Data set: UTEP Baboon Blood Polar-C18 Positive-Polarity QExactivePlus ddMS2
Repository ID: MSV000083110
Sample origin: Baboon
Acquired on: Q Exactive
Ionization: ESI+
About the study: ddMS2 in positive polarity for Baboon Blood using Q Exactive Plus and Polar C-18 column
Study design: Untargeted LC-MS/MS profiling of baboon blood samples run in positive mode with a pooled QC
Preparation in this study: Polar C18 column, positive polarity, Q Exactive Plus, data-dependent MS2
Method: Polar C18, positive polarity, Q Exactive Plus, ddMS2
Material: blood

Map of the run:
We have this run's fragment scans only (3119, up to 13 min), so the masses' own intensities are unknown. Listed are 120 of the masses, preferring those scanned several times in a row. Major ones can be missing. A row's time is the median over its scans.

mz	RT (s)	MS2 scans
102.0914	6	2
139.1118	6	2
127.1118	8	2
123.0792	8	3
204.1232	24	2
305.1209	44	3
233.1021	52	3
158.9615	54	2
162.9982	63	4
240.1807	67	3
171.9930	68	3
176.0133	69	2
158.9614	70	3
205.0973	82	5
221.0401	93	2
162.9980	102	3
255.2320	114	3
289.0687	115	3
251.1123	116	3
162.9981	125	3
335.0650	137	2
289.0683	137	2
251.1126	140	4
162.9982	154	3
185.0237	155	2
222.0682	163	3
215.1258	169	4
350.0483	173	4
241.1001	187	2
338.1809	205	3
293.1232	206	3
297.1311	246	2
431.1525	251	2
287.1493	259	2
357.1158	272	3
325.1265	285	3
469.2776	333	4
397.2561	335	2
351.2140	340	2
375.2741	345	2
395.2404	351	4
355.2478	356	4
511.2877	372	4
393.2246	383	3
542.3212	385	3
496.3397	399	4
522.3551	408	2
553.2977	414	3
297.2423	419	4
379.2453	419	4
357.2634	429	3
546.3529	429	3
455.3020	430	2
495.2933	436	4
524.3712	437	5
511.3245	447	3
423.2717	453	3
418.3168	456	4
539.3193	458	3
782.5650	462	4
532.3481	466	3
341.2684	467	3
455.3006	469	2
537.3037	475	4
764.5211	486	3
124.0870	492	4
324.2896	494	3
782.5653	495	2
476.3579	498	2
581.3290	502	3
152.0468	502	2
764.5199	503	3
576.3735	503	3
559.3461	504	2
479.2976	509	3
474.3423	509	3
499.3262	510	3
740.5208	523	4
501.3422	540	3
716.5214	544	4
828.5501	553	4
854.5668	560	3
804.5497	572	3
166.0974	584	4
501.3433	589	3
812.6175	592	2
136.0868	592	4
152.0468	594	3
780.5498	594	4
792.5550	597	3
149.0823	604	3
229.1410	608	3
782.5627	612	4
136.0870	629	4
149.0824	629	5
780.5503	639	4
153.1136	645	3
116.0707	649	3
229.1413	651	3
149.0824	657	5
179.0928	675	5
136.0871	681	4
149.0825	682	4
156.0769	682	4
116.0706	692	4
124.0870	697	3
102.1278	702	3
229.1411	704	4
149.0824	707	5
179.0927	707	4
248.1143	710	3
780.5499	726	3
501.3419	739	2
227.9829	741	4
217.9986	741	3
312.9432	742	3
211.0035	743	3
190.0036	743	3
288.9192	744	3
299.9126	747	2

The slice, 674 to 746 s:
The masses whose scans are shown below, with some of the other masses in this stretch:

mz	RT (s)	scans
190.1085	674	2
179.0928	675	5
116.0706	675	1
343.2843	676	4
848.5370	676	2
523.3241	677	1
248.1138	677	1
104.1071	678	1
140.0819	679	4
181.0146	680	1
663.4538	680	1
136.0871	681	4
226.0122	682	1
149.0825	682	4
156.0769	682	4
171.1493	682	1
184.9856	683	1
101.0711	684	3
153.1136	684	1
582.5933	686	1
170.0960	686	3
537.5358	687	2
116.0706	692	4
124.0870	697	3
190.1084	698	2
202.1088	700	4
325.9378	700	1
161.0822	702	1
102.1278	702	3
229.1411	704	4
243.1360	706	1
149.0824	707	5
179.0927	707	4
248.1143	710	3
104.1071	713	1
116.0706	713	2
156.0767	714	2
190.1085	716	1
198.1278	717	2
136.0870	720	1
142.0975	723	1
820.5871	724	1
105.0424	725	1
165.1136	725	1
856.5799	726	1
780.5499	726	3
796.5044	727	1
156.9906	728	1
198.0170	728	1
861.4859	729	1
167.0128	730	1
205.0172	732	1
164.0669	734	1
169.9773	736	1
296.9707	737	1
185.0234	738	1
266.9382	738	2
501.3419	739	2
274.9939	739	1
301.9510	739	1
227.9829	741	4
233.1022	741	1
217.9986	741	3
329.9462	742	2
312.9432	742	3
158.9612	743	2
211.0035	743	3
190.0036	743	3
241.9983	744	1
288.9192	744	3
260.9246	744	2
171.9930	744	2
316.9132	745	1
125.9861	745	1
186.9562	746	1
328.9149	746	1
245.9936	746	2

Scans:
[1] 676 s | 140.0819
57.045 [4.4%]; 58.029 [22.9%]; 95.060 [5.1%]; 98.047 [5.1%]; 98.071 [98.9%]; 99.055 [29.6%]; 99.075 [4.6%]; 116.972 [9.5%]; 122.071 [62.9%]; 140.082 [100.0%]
Composition C6H10N3O+; not identified further.
Peak formulas, by exact mass:
- 57.045 = C2H5N2+ (C4H5NO lost)
- 58.029 = C2H4NO+ (C4H6N2 lost)
- 95.060 = C5H7N2+ (CH3NO lost)
- 98.071 = C4H8N3+ (C2H2O lost)
- 99.055 = C4H7N2O+ (C2H3N lost)
- 122.071 = C6H8N3+ (H2O lost)
- 140.082 = C6H10N3O+ (precursor)

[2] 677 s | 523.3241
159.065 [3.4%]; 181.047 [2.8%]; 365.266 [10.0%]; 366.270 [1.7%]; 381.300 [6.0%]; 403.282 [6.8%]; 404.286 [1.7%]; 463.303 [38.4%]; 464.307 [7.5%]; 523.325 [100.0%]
Tentatively 2,3-diacetyloxypropyl 12-acetyloxyoctadecanoate, CCCCCCC(CCCCCCCCCCC(=O)OCC(COC(C)=O)OC(C)=O)OC(C)=O or a related isomer (C27H48O8, [M+Na]+).
Possible structures for C27H48O8 [M+Na]+ (probability):
- 2,3-diacetyloxypropyl 12-acetyloxyoctadecanoate, CCCCCCC(CCCCCCCCCCC(=O)OCC(COC(C)=O)OC(C)=O)OC(C)=O: 32%
- 1,3-diacetyloxypropan-2-yl 12-acetyloxyoctadecanoate, CCCCCCC(CCCCCCCCCCC(=O)OC(COC(C)=O)COC(C)=O)OC(C)=O: 7%
- CCCCCCCC(CCCCCCCCCC(=O)OCC(COC(C)=O)OC(C)=O)OC(C)=O: 6%
- 2,3-diacetyloxypropyl 3-acetyloxyoctadecanoate, CCCCCCCCCCCCCCCC(CC(=O)OCC(COC(C)=O)OC(C)=O)OC(C)=O: 3%
- none of these: 52%
Peak formulas, by exact mass:
- 159.065 = C7H11O4+
- 181.047 = C7H10NaO4+
- 365.266 = C20H38NaO4+ (C7H10O4 lost)
- 381.300 = C23H41O4+ (C4H7NaO4 lost)
- 403.282 = C23H40NaO4+ (C4H8O4 lost)
- 463.303 = C25H44NaO6+ (C2H4O2 lost)
- 523.325 = C27H48NaO8+ (precursor)

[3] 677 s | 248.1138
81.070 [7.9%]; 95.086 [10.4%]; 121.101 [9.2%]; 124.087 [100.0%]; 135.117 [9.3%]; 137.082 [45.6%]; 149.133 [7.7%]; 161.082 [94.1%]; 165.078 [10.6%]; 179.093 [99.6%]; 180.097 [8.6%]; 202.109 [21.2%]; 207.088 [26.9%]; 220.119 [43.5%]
Tentative composition C11H14N5O2+.
Peak formulas, by exact mass:
- 81.070 = C6H9+ (C5H5N5O2 lost)
- 95.086 = C7H11+ (C4H3N5O2 lost)
- 124.087 = C6H10N3+ (C5H4N2O2 lost)
- 137.082 = C6H9N4+ (C5H5NO2 lost)
- 161.082 = C8H9N4+ (C3H5NO2 lost)
- 165.078 = C7H9N4O+ (C4H5NO lost)
- 179.093 = C8H11N4O+ (C3H3NO lost)
- 202.109 = C10H12N5+ (CH2O2 lost)
- 207.088 = C9H11N4O2+ (C2H3N lost)
- 220.119 = C10H14N5O+ (CO lost)

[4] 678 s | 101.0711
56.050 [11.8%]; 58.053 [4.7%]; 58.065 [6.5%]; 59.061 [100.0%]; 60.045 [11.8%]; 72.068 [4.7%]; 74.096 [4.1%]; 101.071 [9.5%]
Likely formula C4H8N2O ([M+H]+, ion C4H9N2O+).
Peak formulas, by exact mass:
- 56.050 = C3H6N+ (CH3NO lost)
- 58.065 = C3H8N+ (HNCO lost)
- 59.061 = C2H7N2+ (C2H2O lost)
- 60.045 = C2H6NO+ (C2H3N lost)
- 101.071 = C4H9N2O+ (precursor)

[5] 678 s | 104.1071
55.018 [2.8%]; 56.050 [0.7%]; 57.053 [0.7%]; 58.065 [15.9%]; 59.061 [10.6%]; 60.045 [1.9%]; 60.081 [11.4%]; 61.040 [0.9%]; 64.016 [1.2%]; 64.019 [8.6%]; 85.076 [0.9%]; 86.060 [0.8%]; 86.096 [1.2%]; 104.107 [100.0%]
Composition C5H14NO+; not identified further.
Peak formulas, by exact mass:
- 56.050 = C3H6N+
- 58.065 = C3H8N+ (C2H6O lost)
- 60.045 = C2H6NO+ (C3H8 lost)
- 60.081 = C3H10N+ (C2H4O lost)
- 86.096 = C5H12N+ (H2O lost)
- 104.107 = C5H14NO+ (precursor)

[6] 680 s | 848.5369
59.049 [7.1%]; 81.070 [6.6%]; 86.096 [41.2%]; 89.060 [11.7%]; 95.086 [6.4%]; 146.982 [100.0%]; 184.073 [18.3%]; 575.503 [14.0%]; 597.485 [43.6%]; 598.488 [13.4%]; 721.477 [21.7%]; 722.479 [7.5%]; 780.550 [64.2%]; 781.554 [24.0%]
Low-mass fragments fit 95.086 C7H11+, 89.060 C4H9O2+, 86.096 C5H12N+, 81.070 C6H9+, 59.049 C3H7O+.

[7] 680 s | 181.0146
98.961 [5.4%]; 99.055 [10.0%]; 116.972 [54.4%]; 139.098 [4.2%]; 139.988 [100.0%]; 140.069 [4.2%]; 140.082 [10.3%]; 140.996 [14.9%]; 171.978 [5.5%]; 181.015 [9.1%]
Probably not a sample metabolite as such: nickel adduct ion, NiC6H9N3+.

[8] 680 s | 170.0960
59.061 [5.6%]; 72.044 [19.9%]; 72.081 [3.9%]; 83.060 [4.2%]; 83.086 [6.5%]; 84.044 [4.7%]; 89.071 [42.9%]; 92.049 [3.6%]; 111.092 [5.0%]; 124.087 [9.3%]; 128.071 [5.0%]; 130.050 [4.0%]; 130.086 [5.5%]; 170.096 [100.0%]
Tentative composition C12H12N+.

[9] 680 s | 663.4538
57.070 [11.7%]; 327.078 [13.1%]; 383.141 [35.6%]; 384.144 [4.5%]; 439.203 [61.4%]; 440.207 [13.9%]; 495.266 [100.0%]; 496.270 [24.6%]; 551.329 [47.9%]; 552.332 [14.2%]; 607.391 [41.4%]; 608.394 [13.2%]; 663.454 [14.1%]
Neutral formula C42H63O4P ([M+H]+); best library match Tris(2,4-di-tert-butylphenyl)phosphate, SMILES C(C)(C)(C)c1cc(C(C)(C)C)ccc1OP(=O)(Oc1ccc(C(C)(C)C)cc1C(C)(C)C)Oc1ccc(C(C)(C)C)cc1C(C)(C)C. Isomers are not excluded.
Peak formulas, by exact mass:
- 327.078 = C18H16O4P+
- 383.141 = C22H24O4P+
- 439.203 = C26H32O4P+
- 495.266 = C30H40O4P+ (C12H24 lost)
- 551.329 = C34H48O4P+ (C8H16 lost)
- 607.391 = C38H56O4P+ (C4H8 lost)
- 663.454 = C42H64O4P+ (precursor)

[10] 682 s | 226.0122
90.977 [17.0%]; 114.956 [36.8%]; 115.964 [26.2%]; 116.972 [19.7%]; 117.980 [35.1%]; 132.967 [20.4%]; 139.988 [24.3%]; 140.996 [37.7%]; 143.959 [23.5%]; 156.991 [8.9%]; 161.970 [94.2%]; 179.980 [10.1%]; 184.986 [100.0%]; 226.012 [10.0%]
Likely inorganic or metal-containing ion.

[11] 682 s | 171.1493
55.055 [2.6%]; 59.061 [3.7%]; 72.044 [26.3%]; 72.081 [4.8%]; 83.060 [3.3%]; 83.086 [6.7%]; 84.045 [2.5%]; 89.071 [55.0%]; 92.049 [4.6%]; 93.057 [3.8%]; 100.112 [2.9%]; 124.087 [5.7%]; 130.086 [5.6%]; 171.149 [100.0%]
Likely formula C9H18N2O ([M+H]+, ion C9H19N2O+).
Possible structures for C9H18N2O [M+H]+ (probability):
- 3-Cyclohexyl-1,1-dimethylurea, CN(C)C(=O)NC1CCCCC1: 13%
- none of these: 87%
Peak formulas, by exact mass:
- 55.055 = C4H7+ (C5H12N2O lost)
- 59.061 = C2H7N2+ (C7H12O lost)
- 72.044 = C3H6NO+ (C6H13N lost)
- 72.081 = C4H10N+ (C5H9NO lost)
- 83.060 = C4H7N2+ (C5H12O lost)
- 83.086 = C6H11+ (C3H8N2O lost)
- 84.045 = C4H6NO+ (C5H13N lost)
- 89.071 = C3H9N2O+ (C6H10 lost)
- 92.049 = C6H6N+
- 100.112 = C6H14N+ (C3H5NO lost)
- 171.149 = C9H19N2O+ (precursor)

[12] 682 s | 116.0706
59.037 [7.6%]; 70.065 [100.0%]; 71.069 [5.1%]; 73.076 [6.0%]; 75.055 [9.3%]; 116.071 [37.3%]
Tentatively Proline, O=C(O)C1CCCN1 (C5H9NO2, [M+H]+).
Possible structures for C5H9NO2 [M+H]+ (probability):
- Proline, O=C(O)C1CCCN1: 65%
- 2-(prop-1-enylamino)acetic acid, CC=CNCC(=O)O: 5%
- none of these: 30%
Peak formulas, by exact mass:
- 70.065 = C4H8N+ (CH2O2 lost)
- 116.071 = C5H10NO2+ (precursor)

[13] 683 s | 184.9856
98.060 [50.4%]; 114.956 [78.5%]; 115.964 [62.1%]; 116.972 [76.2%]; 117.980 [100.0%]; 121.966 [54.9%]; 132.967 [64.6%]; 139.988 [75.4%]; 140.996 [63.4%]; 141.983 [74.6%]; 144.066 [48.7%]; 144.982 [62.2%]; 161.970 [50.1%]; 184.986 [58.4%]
Likely inorganic or metal-containing ion. A better scan would help confirm this.

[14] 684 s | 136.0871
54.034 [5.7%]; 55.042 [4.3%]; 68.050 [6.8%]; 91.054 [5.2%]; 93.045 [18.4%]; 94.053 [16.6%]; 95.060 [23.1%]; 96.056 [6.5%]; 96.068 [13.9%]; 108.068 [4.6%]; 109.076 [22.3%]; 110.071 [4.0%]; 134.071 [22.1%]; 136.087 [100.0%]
Composition C7H10N3+; not identified further.
Peak formulas, by exact mass:
- 54.034 = C3H4N+ (C4H6N2 lost)
- 68.050 = C4H6N+ (C3H4N2 lost)
- 93.045 = C5H5N2+ (C2H5N lost)
- 94.053 = C5H6N2+•
- 95.060 = C5H7N2+ (C2H3N lost)
- 96.056 = C4H6N3+ (C3H4 lost)
- 108.068 = C6H8N2+•
- 109.076 = C6H9N2+ (HCN lost)
- 110.071 = C5H8N3+ (C2H2 lost)
- 136.087 = C7H10N3+ (precursor)

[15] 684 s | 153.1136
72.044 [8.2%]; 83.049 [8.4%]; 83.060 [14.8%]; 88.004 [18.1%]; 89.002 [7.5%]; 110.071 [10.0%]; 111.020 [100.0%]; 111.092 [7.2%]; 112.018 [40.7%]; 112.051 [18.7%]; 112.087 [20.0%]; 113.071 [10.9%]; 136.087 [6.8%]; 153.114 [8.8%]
Composition C7H13N4+; not identified further. Much of the strong signal is not assigned to this ion.

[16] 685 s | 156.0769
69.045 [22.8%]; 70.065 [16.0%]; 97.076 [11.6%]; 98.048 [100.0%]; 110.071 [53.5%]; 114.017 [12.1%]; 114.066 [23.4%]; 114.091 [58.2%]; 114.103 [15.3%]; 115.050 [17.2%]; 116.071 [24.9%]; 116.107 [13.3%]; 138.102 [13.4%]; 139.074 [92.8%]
Likely formula C6H9N3O2 ([M+H]+, ion C6H10N3O2+).
Possible structures for C6H9N3O2 [M+H]+ (probability):
- histidine, NC(Cc1c[nH]cn1)C(=O)O: 44%
- none of these: 56%
Peak formulas, by exact mass:
- 69.045 = C3H5N2+ (C3H5NO2 lost)
- 70.065 = C4H8N+ (C2H2N2O2 lost)
- 97.076 = C5H9N2+ (CHNO2 lost)
- 110.071 = C5H8N3+ (CH2O2 lost)
- 114.066 = C4H8N3O+ (C2H2O lost)
- 115.050 = C4H7N2O2+ (C2H3N lost)
- 116.071 = C5H10NO2+ (CN2 lost)
- 139.074 = C6H9N3O+•

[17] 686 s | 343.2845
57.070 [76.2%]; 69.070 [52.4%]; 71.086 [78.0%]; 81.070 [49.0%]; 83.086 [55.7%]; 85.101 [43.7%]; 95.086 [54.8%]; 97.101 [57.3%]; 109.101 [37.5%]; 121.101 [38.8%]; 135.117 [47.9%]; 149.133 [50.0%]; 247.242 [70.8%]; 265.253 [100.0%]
Tentatively 9-acetyloxyoctadecanoic acid, CCCCCCCCCC(CCCCCCCC(=O)O)OC(C)=O or a related isomer (C20H38O4, [M+H]+).
Possible structures for C20H38O4 [M+H]+ (probability):
- 9-acetyloxyoctadecanoic acid, CCCCCCCCCC(CCCCCCCC(=O)O)OC(C)=O: 5%
- 12-acetyloxyoctadecanoic acid, CCCCCCC(CCCCCCCCCCC(=O)O)OC(C)=O: 5%
- 8-acetyloxyoctadecanoic acid, CCCCCCCCCCC(CCCCCCC(=O)O)OC(C)=O: 5%
- 10-acetyloxyoctadecanoic acid, CCCCCCCCC(CCCCCCCCC(=O)O)OC(C)=O: 3%
- none of these: 82%
Peak formulas, by exact mass:
- 57.070 = C4H9+
- 69.070 = C5H9+
- 71.086 = C5H11+
- 81.070 = C6H9+
- 83.086 = C6H11+
- 85.101 = C6H13+
- 95.086 = C7H11+
- 97.101 = C7H13+
- 109.101 = C8H13+
- 121.101 = C9H13+
- 135.117 = C10H15+
- 149.133 = C11H17+
- 247.242 = C18H31+
- 265.253 = C18H33O+ (C2H6O3 lost)

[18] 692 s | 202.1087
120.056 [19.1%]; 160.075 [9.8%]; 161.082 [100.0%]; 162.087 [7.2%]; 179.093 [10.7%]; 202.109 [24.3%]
Composition C10H12N5+; not identified further.
Peak formulas, by exact mass:
- 120.056 = C6H6N3+ (C4H6N2 lost)
- 161.082 = C8H9N4+ (C2H3N lost)
- 202.109 = C10H12N5+ (precursor)

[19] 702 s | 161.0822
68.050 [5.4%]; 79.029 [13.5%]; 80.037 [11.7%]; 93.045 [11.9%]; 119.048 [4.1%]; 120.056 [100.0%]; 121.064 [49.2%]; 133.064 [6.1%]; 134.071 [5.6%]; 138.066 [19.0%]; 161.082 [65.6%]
Composition C8H9N4+; not identified further.
Peak formulas, by exact mass:
- 68.050 = C4H6N+ (C4H3N3 lost)
- 79.029 = C4H3N2+ (C4H6N2 lost)
- 80.037 = C4H4N2+•
- 93.045 = C5H5N2+ (C3H4N2 lost)
- 120.056 = C6H6N3+ (C2H3N lost)
- 121.064 = C6H7N3+•
- 134.071 = C7H8N3+ (HCN lost)
- 161.082 = C8H9N4+ (precursor)

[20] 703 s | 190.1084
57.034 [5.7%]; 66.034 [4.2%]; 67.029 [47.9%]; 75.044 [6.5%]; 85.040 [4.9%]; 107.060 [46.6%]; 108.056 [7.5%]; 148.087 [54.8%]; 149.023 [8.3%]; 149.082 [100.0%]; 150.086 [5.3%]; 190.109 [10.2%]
Composition C9H12N5+; not identified further.
Peak formulas, by exact mass:
- 66.034 = C4H4N+ (C5H8N4 lost)
- 67.029 = C3H3N2+ (C6H9N3 lost)
- 107.060 = C6H7N2+ (C3H5N3 lost)
- 108.056 = C5H6N3+ (C4H6N2 lost)
- 148.087 = C8H10N3+ (CH2N2 lost)
- 149.082 = C7H9N4+ (C2H3N lost)
- 190.109 = C9H12N5+ (precursor)

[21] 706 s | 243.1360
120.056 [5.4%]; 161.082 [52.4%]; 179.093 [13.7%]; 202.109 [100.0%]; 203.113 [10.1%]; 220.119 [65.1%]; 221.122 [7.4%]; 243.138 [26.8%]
Composition C12H15N6+; not identified further. This ion alone may not settle the call.
Peak formulas, by exact mass:
- 120.056 = C6H6N3+ (C6H9N3 lost)
- 161.082 = C8H9N4+ (C4H6N2 lost)
- 202.109 = C10H12N5+ (C2H3N lost)
- 243.138 = C12H15N6+ (precursor)

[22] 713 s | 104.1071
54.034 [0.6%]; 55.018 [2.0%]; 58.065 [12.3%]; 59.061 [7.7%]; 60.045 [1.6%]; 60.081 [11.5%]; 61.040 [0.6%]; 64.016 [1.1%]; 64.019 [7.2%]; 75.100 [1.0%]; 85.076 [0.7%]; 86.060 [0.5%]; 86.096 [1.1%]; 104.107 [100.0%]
Composition C5H14NO+; not identified further.
Peak formulas, by exact mass:
- 58.065 = C3H8N+ (C2H6O lost)
- 60.045 = C2H6NO+ (C3H8 lost)
- 60.081 = C3H10N+ (C2H4O lost)
- 86.096 = C5H12N+ (H2O lost)
- 104.107 = C5H14NO+ (precursor)

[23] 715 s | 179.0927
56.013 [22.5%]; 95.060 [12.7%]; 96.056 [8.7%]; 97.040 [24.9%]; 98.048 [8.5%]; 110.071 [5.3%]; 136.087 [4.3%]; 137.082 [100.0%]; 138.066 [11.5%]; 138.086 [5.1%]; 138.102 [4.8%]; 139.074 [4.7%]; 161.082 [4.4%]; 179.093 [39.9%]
Composition C8H11N4O+; not identified further.
Peak formulas, by exact mass:
- 56.013 = C2H2NO+ (C6H9N3 lost)
- 95.060 = C5H7N2+ (C3H4N2O lost)
- 96.056 = C4H6N3+ (C4H5NO lost)
- 97.040 = C4H5N2O+ (C4H6N2 lost)
- 110.071 = C5H8N3+ (C3H3NO lost)
- 136.087 = C7H10N3+ (HNCO lost)
- 137.082 = C6H9N4+ (C2H2O lost)
- 138.066 = C6H8N3O+ (C2H3N lost)
- 161.082 = C8H9N4+ (H2O lost)
- 179.093 = C8H11N4O+ (precursor)

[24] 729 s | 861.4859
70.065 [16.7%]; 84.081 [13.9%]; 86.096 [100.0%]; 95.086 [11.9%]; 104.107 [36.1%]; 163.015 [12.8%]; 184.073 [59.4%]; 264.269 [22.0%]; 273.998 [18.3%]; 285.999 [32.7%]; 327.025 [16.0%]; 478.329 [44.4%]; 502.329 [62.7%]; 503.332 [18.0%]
Low-mass fragments fit 104.107 C5H14NO+, 95.086 C7H11+, 86.096 C5H12N+, 84.081 C5H10N+, 70.065 C4H8N+. Possible markers: 104.107 (choline), 70.065 (proline immonium).

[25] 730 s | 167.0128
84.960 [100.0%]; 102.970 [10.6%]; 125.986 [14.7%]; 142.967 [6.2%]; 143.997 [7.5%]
Likely inorganic or metal-containing ion.

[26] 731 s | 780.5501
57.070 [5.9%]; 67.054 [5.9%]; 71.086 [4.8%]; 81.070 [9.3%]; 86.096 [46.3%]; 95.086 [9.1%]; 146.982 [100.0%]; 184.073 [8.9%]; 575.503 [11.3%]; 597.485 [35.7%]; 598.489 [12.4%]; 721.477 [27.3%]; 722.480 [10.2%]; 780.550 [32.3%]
Likely formula C42H80NO8P ([M+Na]+, ion C42H80NNaO8P+).
Peak formulas, by exact mass:
- 57.070 = C4H9+
- 67.054 = C5H7+
- 71.086 = C5H11+
- 81.070 = C6H9+
- 86.096 = C5H12N+
- 95.086 = C7H11+
- 146.982 = C2H5NaO4P+
- 721.477 = C39H71NaO8P+ (C3H9N lost)
- 780.550 = C42H80NNaO8P+ (precursor)

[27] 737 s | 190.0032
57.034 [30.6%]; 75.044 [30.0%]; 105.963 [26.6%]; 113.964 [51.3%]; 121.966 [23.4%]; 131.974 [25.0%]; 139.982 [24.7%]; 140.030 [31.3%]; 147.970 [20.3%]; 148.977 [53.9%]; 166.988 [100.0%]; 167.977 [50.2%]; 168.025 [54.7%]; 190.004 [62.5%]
Likely inorganic or metal-containing ion.

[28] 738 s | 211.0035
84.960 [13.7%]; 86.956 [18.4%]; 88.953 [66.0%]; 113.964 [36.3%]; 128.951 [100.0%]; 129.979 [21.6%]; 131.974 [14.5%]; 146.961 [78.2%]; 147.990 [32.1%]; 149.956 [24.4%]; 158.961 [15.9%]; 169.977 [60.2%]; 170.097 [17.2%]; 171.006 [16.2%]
Likely inorganic or metal-containing ion.

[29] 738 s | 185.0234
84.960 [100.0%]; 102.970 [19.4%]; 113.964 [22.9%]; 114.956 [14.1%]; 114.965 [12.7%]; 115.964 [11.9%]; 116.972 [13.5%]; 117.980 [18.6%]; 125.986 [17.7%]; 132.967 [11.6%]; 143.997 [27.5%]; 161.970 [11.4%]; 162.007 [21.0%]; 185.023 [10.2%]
Likely inorganic or metal-containing ion.

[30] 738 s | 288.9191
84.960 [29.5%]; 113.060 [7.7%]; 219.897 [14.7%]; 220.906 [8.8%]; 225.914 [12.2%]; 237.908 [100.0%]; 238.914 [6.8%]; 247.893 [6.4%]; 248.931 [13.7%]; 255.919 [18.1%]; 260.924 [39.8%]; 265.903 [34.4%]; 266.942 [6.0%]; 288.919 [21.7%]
Likely inorganic or metal-containing ion.

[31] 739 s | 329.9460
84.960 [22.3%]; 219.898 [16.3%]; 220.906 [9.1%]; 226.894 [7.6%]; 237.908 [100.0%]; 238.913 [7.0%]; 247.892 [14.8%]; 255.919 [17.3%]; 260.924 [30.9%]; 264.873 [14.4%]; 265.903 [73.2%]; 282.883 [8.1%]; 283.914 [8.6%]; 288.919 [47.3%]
Likely inorganic or metal-containing ion.

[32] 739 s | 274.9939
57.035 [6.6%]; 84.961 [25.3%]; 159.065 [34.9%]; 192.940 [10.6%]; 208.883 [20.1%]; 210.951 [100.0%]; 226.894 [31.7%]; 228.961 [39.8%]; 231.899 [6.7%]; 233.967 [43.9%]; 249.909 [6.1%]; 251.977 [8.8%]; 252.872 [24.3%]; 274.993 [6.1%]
Likely inorganic or metal-containing ion.

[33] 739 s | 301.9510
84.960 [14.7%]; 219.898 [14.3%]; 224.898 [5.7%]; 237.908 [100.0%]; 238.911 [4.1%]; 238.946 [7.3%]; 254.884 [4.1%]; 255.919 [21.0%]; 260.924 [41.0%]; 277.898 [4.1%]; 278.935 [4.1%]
Likely inorganic or metal-containing ion.

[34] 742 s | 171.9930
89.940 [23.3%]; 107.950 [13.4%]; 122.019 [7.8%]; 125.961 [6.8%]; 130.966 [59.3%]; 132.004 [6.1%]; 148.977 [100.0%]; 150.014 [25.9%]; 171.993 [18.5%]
Likely inorganic or metal-containing ion.

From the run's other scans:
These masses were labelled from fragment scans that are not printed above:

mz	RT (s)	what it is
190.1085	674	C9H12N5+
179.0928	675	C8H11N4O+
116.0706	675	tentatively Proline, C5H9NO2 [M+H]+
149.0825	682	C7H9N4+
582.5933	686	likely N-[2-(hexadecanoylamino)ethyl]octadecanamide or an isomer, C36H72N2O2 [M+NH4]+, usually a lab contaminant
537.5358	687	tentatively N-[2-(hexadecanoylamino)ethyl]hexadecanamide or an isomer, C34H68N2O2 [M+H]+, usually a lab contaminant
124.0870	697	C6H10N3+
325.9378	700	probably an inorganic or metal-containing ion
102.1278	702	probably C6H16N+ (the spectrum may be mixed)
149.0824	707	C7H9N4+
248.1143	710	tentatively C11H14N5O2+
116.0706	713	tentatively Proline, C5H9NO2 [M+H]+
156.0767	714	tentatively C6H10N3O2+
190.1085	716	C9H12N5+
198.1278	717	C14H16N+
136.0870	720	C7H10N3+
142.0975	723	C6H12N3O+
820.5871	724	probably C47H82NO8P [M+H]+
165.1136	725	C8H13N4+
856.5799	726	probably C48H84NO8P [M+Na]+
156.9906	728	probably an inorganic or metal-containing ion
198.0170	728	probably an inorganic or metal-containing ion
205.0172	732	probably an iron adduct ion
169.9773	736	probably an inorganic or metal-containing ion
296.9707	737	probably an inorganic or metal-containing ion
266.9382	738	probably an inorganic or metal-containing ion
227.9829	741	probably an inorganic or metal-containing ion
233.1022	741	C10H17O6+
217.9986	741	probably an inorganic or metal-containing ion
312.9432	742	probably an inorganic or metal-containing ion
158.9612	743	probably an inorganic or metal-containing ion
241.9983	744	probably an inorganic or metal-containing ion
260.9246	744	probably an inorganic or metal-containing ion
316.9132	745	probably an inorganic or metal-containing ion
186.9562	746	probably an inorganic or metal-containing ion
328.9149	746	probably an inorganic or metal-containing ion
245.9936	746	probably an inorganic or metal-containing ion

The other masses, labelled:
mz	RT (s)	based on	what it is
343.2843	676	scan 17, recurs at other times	tentatively 9-acetyloxyoctadecanoic acid or an isomer, C20H38O4 [M+H]+ (perhaps background, or a peak's tail)
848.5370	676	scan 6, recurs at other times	no label (perhaps background, or a peak's tail)
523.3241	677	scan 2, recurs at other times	tentatively 2,3-diacetyloxypropyl 12-acetyloxyoctadecanoate or an isomer, C27H48O8 [M+Na]+ (perhaps background, or a peak's tail)
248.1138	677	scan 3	tentatively C11H14N5O2+
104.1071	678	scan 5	C5H14NO+
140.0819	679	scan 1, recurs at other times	C6H10N3O+ (perhaps background, or a peak's tail)
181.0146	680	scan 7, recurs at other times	probably a nickel adduct ion (perhaps background, or a peak's tail)
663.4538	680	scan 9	putatively Tris(2,4-di-tert-butylphenyl)phosphate, C42H63O4P [M+H]+, usually a lab contaminant
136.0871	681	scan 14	C7H10N3+
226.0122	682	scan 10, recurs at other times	probably an inorganic or metal-containing ion (perhaps background, or a peak's tail)
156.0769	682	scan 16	probably C6H9N3O2 [M+H]+
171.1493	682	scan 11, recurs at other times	probably C9H18N2O [M+H]+ (perhaps background, or a peak's tail)
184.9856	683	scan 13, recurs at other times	probably an inorganic or metal-containing ion (perhaps background, or a peak's tail)
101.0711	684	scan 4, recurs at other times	probably C4H8N2O [M+H]+ (perhaps background, or a peak's tail)
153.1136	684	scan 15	probably C7H13N4+ (the spectrum may be mixed)
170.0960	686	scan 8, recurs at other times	tentatively C12H12N+ (perhaps background, or a peak's tail)
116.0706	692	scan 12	tentatively Proline, C5H9NO2 [M+H]+
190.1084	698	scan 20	C9H12N5+
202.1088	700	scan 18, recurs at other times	C10H12N5+ (perhaps background, or a peak's tail)
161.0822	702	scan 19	C8H9N4+
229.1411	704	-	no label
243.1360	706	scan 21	probably C12H15N6+
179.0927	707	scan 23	C8H11N4O+
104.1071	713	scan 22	C5H14NO+
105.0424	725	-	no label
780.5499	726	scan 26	probably C42H80NO8P [M+Na]+
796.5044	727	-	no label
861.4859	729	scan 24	no label
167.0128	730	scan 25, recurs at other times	probably an inorganic or metal-containing ion (perhaps background, or a peak's tail)
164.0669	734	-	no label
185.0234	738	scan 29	probably an inorganic or metal-containing ion
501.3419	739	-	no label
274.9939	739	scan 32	probably an inorganic or metal-containing ion
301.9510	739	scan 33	probably an inorganic or metal-containing ion
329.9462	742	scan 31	probably an inorganic or metal-containing ion
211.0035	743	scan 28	probably an inorganic or metal-containing ion
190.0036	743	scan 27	probably an inorganic or metal-containing ion
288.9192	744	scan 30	probably an inorganic or metal-containing ion
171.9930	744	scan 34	probably an inorganic or metal-containing ion
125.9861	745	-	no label